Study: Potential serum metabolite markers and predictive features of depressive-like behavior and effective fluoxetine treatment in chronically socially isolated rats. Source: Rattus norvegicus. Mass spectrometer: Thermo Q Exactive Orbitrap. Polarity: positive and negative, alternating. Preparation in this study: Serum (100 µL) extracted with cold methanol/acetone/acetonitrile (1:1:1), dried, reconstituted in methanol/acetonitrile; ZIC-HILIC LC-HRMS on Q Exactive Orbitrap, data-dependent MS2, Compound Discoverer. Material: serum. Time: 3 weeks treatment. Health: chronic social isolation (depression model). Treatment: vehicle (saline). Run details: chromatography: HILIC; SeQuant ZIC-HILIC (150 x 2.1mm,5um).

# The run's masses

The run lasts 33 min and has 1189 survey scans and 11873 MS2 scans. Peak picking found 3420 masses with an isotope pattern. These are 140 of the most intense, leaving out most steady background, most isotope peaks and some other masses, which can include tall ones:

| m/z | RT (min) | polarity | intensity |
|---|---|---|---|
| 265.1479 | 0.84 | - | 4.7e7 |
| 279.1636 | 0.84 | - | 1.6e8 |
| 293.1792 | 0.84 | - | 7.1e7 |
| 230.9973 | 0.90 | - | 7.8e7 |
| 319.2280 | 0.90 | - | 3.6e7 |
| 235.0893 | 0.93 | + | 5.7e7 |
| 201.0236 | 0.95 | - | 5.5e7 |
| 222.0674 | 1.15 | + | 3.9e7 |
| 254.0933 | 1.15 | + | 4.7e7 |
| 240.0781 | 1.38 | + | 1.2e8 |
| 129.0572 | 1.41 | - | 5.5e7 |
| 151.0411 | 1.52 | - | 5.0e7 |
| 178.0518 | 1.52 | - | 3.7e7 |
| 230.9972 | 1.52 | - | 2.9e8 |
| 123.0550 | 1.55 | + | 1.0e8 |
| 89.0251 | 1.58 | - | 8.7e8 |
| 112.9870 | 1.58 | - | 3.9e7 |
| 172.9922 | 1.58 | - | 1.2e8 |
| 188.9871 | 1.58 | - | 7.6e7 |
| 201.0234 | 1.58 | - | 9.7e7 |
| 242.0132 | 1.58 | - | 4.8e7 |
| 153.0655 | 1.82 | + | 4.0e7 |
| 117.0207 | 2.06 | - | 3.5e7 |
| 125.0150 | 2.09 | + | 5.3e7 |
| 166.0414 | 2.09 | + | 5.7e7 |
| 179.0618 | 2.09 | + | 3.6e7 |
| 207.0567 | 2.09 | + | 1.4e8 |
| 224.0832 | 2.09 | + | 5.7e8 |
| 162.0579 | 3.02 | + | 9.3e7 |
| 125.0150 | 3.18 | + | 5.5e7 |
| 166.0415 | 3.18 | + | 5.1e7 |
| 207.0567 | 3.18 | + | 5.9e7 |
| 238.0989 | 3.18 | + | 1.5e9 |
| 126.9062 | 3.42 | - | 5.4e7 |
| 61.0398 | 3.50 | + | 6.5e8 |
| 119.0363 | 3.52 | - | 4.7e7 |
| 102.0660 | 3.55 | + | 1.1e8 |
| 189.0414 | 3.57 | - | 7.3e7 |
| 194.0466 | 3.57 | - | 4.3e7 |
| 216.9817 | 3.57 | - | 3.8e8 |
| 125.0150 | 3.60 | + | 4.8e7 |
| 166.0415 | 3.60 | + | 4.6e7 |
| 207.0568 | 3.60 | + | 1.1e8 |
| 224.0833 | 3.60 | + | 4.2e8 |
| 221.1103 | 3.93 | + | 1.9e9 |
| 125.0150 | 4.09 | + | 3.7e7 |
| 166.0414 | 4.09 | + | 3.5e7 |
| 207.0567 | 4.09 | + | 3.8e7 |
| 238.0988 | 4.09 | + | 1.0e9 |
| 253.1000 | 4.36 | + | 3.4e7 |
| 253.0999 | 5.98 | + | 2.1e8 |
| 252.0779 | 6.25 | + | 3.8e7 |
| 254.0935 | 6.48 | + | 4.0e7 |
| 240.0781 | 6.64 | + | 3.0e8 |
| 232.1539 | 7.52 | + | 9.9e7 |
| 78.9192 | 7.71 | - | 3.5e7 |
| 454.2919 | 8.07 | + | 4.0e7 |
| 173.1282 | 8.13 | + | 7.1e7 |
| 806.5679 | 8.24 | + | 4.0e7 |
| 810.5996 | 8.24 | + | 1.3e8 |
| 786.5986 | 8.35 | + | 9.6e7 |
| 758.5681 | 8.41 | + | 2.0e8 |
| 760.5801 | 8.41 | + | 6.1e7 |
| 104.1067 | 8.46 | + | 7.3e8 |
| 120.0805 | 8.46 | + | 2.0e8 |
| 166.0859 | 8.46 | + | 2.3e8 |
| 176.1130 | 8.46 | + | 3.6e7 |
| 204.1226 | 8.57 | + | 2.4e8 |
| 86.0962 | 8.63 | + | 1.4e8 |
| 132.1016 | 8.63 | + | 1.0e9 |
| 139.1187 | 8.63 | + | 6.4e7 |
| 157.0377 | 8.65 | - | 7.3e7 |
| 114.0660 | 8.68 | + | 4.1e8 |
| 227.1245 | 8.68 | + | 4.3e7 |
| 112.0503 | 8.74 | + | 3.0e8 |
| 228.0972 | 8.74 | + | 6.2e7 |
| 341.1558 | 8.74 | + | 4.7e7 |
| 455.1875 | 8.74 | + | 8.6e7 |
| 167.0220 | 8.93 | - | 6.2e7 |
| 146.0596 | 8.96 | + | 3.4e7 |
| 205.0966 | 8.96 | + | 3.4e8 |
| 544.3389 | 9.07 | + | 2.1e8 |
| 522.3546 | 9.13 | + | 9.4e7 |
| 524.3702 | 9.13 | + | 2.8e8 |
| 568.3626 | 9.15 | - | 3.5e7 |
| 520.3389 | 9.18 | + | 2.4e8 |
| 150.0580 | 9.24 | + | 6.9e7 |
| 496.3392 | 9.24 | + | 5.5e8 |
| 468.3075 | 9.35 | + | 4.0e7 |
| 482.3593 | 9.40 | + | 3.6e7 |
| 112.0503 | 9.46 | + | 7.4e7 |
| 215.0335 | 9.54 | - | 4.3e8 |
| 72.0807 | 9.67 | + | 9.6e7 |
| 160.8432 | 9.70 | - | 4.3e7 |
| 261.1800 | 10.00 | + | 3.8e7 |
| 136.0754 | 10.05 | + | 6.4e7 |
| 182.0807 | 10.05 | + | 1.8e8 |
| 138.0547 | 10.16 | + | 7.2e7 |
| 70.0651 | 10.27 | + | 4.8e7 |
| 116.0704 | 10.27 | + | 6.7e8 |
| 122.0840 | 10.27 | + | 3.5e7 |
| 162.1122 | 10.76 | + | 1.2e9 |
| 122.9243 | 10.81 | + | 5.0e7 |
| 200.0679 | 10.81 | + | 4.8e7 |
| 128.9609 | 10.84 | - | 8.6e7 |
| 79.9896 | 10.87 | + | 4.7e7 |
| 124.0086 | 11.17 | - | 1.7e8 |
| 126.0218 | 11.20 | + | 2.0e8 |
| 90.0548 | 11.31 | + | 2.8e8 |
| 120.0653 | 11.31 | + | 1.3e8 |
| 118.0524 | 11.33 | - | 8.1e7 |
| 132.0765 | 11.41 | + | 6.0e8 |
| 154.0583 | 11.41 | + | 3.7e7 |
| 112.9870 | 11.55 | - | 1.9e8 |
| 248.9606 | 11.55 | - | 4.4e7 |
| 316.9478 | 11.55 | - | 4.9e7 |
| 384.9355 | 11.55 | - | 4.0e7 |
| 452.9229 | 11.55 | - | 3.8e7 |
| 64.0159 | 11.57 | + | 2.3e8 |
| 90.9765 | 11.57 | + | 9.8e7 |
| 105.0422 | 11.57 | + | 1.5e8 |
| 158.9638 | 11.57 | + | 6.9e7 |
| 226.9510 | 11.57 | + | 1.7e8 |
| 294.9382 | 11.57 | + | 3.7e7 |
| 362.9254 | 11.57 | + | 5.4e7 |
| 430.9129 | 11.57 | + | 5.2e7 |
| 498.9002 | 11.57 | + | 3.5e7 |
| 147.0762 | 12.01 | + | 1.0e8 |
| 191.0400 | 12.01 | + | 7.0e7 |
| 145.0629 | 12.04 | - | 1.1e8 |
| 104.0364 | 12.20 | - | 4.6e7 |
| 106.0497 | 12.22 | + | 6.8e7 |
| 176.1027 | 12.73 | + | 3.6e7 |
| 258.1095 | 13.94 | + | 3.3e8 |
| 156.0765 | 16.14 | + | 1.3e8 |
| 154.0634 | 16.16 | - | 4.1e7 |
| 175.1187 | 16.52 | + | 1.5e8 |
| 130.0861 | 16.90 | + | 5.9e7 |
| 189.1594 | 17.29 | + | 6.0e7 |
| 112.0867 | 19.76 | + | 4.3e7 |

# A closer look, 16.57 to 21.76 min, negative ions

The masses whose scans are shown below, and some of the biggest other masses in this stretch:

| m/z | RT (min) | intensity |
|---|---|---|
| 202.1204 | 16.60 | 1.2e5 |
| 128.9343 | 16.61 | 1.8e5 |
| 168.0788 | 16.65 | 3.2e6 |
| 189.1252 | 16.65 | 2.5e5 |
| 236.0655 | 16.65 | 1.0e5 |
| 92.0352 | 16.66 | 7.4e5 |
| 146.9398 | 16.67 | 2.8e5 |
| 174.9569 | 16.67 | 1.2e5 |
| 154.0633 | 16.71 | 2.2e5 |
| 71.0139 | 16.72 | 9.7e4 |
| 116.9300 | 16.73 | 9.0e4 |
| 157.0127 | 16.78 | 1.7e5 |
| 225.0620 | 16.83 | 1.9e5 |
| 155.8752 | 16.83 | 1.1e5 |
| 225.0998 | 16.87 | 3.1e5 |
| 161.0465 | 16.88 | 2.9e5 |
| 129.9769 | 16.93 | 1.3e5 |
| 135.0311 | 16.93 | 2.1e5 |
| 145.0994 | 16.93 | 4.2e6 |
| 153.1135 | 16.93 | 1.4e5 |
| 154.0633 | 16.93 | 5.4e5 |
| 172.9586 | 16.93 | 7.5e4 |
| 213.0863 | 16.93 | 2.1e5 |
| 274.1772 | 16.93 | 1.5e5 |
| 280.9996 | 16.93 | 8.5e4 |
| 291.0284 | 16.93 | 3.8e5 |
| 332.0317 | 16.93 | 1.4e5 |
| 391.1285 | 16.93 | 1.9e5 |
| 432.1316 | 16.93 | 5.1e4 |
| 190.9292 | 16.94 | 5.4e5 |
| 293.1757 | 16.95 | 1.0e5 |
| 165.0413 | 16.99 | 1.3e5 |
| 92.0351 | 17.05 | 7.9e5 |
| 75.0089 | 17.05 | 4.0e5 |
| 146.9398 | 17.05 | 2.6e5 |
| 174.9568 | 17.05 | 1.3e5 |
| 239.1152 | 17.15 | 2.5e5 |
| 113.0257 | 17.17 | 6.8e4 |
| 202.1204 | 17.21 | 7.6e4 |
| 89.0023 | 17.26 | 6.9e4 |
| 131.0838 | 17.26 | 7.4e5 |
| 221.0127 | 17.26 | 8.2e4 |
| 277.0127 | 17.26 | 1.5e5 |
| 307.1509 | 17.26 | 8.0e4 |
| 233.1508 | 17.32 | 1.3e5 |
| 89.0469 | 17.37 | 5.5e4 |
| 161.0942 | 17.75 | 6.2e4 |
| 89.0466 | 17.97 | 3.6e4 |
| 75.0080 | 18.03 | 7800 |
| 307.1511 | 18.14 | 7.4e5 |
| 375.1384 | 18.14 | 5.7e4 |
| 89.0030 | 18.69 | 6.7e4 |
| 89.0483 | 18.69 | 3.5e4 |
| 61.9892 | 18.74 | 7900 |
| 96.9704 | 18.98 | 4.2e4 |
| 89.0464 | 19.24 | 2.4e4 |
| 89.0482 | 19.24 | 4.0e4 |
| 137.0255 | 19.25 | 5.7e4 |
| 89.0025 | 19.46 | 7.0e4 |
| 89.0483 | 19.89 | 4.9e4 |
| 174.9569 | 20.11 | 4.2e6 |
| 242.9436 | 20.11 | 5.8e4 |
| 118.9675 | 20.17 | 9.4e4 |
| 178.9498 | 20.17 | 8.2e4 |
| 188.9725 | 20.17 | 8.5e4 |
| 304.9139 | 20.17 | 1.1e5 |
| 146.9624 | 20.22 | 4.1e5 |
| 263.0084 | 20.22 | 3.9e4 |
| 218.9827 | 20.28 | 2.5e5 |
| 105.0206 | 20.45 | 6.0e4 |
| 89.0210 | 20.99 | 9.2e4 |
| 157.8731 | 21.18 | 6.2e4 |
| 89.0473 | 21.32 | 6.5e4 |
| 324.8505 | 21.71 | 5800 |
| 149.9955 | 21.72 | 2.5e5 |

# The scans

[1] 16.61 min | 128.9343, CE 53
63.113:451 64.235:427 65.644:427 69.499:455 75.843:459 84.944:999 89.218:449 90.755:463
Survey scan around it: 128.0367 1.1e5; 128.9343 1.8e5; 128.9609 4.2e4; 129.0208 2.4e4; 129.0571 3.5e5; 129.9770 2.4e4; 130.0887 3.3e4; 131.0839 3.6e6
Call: Likely inorganic or metal-containing ion. A better scan would help confirm this. The spectrum may be mixed.

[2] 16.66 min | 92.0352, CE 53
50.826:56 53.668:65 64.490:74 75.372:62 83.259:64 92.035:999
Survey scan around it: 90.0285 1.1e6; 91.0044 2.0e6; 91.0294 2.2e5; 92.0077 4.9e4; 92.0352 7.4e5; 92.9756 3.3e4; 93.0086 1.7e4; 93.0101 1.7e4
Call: Tentative composition C2H6NO3-. A better scan would help confirm this.

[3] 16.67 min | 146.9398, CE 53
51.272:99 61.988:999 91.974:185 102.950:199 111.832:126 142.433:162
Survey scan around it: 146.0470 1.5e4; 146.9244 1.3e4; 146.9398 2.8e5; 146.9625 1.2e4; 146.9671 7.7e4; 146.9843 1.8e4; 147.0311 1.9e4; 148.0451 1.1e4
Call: Likely inorganic or metal-containing ion. A better scan would help confirm this.

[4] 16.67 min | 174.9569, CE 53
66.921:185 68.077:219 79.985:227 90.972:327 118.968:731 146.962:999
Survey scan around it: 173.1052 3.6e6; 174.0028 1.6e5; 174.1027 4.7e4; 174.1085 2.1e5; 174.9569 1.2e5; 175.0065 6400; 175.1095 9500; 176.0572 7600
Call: Probably not a sample metabolite as such: calcium adduct ion, CaC3H3O6-.

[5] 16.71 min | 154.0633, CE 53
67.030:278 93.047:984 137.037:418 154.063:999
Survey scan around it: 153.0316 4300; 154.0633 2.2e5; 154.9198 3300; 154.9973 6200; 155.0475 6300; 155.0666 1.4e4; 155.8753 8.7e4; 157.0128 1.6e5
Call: The ion is C6H8N3O2-. Likely class: Carboxylic acids and derivatives.
Fragment ions: 67.030: C3H3N2- (C3H5NO2 lost); 93.047: C5H5N2- (CH3NO2 lost); 137.037: C6H5N2O2- (NH3 lost); 154.063: C6H8N3O2- precursor

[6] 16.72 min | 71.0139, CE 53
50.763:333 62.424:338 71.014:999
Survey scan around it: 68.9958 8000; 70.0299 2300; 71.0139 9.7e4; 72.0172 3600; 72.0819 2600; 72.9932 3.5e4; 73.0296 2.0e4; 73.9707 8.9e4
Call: Tentative composition C3H3O2-. Another ion of the same compound would help confirm this.

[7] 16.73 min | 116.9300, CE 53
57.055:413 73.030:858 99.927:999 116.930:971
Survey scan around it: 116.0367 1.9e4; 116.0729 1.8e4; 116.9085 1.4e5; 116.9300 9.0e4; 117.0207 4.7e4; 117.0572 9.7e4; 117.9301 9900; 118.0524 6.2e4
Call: Likely inorganic or metal-containing ion. A better scan would help confirm this. The spectrum may be mixed.

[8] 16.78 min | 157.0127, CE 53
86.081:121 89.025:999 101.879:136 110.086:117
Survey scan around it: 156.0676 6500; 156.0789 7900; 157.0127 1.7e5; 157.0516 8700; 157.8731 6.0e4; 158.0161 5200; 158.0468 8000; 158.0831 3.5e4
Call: Tentative composition C5H2N4NaO-. Another ion of the same compound would help confirm this. Much of the strong signal is not assigned to this ion.

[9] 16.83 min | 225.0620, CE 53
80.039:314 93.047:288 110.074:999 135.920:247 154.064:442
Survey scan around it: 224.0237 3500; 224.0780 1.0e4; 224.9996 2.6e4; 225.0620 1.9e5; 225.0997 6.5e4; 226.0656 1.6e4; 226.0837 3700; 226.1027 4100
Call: Tentative composition C8H9N4O4-. Another ion of the same compound would help confirm this.

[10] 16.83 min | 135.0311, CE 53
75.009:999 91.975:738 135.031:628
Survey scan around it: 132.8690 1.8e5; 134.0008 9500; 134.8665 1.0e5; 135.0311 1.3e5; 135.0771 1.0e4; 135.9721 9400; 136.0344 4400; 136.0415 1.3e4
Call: Tentative composition C5H3N4O-. A better scan would help confirm this.

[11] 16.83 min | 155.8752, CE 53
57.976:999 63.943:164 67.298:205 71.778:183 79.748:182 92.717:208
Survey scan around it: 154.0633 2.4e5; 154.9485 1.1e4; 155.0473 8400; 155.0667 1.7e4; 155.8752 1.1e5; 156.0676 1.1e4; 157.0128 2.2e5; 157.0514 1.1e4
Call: Likely inorganic or metal-containing ion. A better scan would help confirm this.

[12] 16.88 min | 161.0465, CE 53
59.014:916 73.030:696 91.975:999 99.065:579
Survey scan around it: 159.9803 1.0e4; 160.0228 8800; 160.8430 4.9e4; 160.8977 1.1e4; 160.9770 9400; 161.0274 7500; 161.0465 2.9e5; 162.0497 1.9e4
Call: Tentative composition C7H5N4O-. Much of the strong signal is not assigned to this ion.

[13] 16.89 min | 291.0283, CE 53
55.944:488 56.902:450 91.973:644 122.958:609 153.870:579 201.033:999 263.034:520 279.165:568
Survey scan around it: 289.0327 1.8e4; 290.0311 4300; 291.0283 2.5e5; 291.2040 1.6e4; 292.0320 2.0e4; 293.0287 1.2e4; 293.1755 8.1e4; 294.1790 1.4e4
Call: Likely inorganic or metal-containing ion.

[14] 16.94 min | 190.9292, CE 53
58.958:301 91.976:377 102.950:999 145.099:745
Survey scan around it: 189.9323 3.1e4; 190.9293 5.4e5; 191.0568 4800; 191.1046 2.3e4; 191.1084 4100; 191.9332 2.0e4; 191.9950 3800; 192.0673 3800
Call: Likely inorganic or metal-containing ion.

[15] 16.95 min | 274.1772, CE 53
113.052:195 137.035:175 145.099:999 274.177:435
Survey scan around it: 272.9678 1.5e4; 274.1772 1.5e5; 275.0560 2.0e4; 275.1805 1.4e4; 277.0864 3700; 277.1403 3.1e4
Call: Tentative composition C12H24N3O4-. A better scan would help confirm this.
Fragment ions: 145.099: C6H13N2O2- (C6H11NO2 lost); 274.177: C12H24N3O4- precursor

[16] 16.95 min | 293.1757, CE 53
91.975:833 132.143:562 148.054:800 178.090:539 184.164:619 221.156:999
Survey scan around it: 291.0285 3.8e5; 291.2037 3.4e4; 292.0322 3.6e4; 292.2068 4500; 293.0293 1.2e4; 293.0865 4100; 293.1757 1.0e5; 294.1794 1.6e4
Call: The ion is C17H25O4-. A better scan would help confirm this. Much of the strong signal is not assigned to this ion.

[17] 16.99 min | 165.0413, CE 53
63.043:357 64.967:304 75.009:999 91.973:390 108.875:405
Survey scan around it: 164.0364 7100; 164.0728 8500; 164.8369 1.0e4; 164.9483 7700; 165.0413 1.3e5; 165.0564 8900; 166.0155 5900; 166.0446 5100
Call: Tentative composition C6H5N4O2-. Much of the strong signal is not assigned to this ion.

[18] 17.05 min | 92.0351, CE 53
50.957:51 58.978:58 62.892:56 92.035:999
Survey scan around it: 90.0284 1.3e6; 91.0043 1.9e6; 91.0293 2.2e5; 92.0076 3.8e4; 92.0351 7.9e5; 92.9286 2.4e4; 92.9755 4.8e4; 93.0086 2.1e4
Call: Tentative composition C2H6NO3-.

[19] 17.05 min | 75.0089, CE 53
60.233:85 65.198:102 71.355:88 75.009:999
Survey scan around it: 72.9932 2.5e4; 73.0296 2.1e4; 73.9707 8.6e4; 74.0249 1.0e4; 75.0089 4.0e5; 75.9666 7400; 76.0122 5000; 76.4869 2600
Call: The ion is C2H3O3-. A better scan would help confirm this.

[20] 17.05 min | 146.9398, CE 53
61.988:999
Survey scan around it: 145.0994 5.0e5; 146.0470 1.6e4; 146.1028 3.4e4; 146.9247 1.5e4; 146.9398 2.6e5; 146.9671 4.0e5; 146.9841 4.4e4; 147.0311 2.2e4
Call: Likely inorganic or metal-containing ion. A better scan would help confirm this. The spectrum may be mixed.

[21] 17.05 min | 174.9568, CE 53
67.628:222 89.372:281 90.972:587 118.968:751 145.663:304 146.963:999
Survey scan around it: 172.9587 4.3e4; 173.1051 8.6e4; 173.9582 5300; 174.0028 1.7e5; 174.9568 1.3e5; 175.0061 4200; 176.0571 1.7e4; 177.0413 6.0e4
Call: Probably not a sample metabolite as such: calcium adduct ion, CaC3H3O6-.

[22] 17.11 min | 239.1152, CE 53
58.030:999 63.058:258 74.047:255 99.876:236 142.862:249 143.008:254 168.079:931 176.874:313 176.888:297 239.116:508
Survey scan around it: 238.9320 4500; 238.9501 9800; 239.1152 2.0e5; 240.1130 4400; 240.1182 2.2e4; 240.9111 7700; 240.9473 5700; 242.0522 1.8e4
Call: Tentatively Anserine, Cn1cncc1CC(NC(=O)CCN)C(=O)O (C10H16N4O3, [M-H]-).
Ranked candidates for C10H16N4O3 [M-H]-: Anserine, Cn1cncc1CC(NC(=O)CCN)C(=O)O 64%; other 36%
Fragment ions: 58.030: C2H4NO- (C8H11N3O2 lost); 168.079: C7H10N3O2- (C3H5NO lost); 239.116: C10H15N4O3- precursor

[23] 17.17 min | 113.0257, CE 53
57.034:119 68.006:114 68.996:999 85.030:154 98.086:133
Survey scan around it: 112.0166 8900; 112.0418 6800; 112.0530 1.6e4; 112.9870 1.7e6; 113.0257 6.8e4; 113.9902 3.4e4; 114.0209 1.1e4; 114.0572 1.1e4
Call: Formula: undetermined. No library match. The spectrum may be mixed.

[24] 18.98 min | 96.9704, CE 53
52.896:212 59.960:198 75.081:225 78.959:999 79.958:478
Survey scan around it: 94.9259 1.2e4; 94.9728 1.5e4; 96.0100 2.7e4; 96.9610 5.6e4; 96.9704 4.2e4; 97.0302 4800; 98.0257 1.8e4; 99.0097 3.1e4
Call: Likely inorganic or metal-containing ion. The spectrum may be mixed.

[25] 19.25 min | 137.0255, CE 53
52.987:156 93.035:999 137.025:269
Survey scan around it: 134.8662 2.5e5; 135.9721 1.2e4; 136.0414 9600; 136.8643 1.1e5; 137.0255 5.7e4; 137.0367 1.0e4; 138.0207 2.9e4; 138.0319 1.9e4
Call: Likely formula C7H6O3 ([M-H]-, ion C7H5O3-). The spectrum may be mixed.
Fragment ions: 93.035: C6H5O- (CO2 lost); 137.025: C7H5O3- precursor

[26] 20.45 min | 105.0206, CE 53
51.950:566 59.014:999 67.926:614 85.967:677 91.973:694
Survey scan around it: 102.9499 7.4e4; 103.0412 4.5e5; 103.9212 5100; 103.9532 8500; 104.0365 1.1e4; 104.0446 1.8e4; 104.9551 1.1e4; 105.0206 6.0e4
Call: Likely inorganic or metal-containing ion.

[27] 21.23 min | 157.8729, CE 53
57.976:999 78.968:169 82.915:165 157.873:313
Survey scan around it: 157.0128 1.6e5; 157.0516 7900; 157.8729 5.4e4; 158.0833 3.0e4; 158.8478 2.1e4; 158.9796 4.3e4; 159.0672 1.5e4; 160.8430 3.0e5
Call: Likely inorganic or metal-containing ion. A better scan would help confirm this.

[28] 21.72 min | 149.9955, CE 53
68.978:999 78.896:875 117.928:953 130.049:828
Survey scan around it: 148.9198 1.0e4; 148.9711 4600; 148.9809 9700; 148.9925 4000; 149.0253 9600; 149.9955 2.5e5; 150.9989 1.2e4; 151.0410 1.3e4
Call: Likely inorganic or metal-containing ion.

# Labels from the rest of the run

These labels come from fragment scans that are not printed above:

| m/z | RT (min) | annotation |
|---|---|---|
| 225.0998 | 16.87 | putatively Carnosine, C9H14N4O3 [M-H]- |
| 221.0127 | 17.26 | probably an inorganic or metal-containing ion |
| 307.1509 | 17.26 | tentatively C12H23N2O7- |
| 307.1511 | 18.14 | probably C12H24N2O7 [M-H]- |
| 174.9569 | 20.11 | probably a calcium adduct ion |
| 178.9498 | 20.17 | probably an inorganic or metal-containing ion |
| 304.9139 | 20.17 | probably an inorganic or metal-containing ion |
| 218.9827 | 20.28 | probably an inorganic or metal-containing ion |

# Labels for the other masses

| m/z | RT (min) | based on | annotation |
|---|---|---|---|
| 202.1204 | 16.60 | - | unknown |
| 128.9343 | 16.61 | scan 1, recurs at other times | probably an inorganic or metal-containing ion (perhaps background, or a peak's tail) |
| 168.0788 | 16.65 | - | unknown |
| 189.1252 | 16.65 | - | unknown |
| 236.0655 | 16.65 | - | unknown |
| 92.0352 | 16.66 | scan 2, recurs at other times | tentatively C2H6NO3- (perhaps background, or a peak's tail) |
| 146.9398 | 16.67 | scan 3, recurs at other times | probably an inorganic or metal-containing ion (perhaps background, or a peak's tail) |
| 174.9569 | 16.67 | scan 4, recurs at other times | probably a calcium adduct ion (perhaps background, or a peak's tail) |
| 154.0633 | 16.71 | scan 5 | C6H8N3O2- |
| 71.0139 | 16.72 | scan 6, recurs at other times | tentatively C3H3O2- (perhaps background, or a peak's tail) |
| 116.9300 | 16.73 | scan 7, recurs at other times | probably an inorganic or metal-containing ion (perhaps background, or a peak's tail) |
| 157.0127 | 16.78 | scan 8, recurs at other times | tentatively C5H2N4NaO- (the spectrum may be mixed) (perhaps background, or a peak's tail) |
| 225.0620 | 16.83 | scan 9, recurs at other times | tentatively C8H9N4O4- (perhaps background, or a peak's tail) |
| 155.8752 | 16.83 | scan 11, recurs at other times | probably an inorganic or metal-containing ion (perhaps background, or a peak's tail) |
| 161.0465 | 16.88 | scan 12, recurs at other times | tentatively C7H5N4O- (the spectrum may be mixed) (perhaps background, or a peak's tail) |
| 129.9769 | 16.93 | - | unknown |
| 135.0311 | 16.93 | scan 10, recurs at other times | tentatively C5H3N4O- (perhaps background, or a peak's tail) |
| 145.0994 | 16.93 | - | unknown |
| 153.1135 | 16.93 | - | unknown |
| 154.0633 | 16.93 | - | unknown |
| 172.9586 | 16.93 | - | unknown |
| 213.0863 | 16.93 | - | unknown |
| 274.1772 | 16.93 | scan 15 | tentatively C12H24N3O4- |
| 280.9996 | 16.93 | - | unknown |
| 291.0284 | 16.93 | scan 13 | probably an inorganic or metal-containing ion |
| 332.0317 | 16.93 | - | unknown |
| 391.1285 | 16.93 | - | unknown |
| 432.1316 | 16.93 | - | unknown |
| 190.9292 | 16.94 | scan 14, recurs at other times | probably an inorganic or metal-containing ion (perhaps background, or a peak's tail) |
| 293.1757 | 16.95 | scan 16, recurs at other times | probably C17H25O4- (the spectrum may be mixed) (perhaps background, or a peak's tail) |
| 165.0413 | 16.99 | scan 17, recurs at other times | tentatively C6H5N4O2- (the spectrum may be mixed) (perhaps background, or a peak's tail) |
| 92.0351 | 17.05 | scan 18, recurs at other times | tentatively C2H6NO3- (perhaps background, or a peak's tail) |
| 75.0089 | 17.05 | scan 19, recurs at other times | probably C2H3O3- (perhaps background, or a peak's tail) |
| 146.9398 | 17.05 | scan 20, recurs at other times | probably an inorganic or metal-containing ion (perhaps background, or a peak's tail) |
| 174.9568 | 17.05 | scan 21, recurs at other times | probably a calcium adduct ion (perhaps background, or a peak's tail) |
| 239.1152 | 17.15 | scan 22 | tentatively Anserine, C10H16N4O3 [M-H]- |
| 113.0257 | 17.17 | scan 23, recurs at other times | unknown (perhaps background, or a peak's tail) |
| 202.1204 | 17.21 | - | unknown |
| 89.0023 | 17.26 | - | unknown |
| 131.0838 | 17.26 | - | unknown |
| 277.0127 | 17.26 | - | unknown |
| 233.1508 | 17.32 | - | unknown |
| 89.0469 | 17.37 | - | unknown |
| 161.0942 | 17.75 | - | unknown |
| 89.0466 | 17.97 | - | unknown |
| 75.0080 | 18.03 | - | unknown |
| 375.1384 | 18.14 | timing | probably [M-H+HCOONa]- of the molecule that gives 307.1511 (C12H24N2O7) |
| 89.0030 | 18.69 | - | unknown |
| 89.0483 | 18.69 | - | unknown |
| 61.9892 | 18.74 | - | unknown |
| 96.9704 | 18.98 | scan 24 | probably an inorganic or metal-containing ion |
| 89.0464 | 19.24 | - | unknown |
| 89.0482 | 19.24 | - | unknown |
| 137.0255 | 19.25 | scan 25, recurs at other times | probably C7H6O3 [M-H]- (the spectrum may be mixed) (perhaps background, or a peak's tail) |
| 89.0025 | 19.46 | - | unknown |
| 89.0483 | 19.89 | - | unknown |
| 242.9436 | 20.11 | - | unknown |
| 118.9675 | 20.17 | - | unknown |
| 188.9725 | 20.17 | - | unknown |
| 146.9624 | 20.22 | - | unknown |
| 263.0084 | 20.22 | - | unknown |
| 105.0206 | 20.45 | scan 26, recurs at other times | probably an inorganic or metal-containing ion (perhaps background, or a peak's tail) |
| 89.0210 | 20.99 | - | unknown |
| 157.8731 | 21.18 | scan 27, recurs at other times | probably an inorganic or metal-containing ion (perhaps background, or a peak's tail) |
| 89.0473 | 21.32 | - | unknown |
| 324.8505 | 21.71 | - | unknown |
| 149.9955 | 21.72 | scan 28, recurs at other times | probably an inorganic or metal-containing ion (perhaps background, or a peak's tail) |

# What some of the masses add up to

- At 18.14 min, 2 masses probably come from one molecule, C12H24N2O7: 307.1511 [M-H]- and 375.1384 [M-H+HCOONa]-.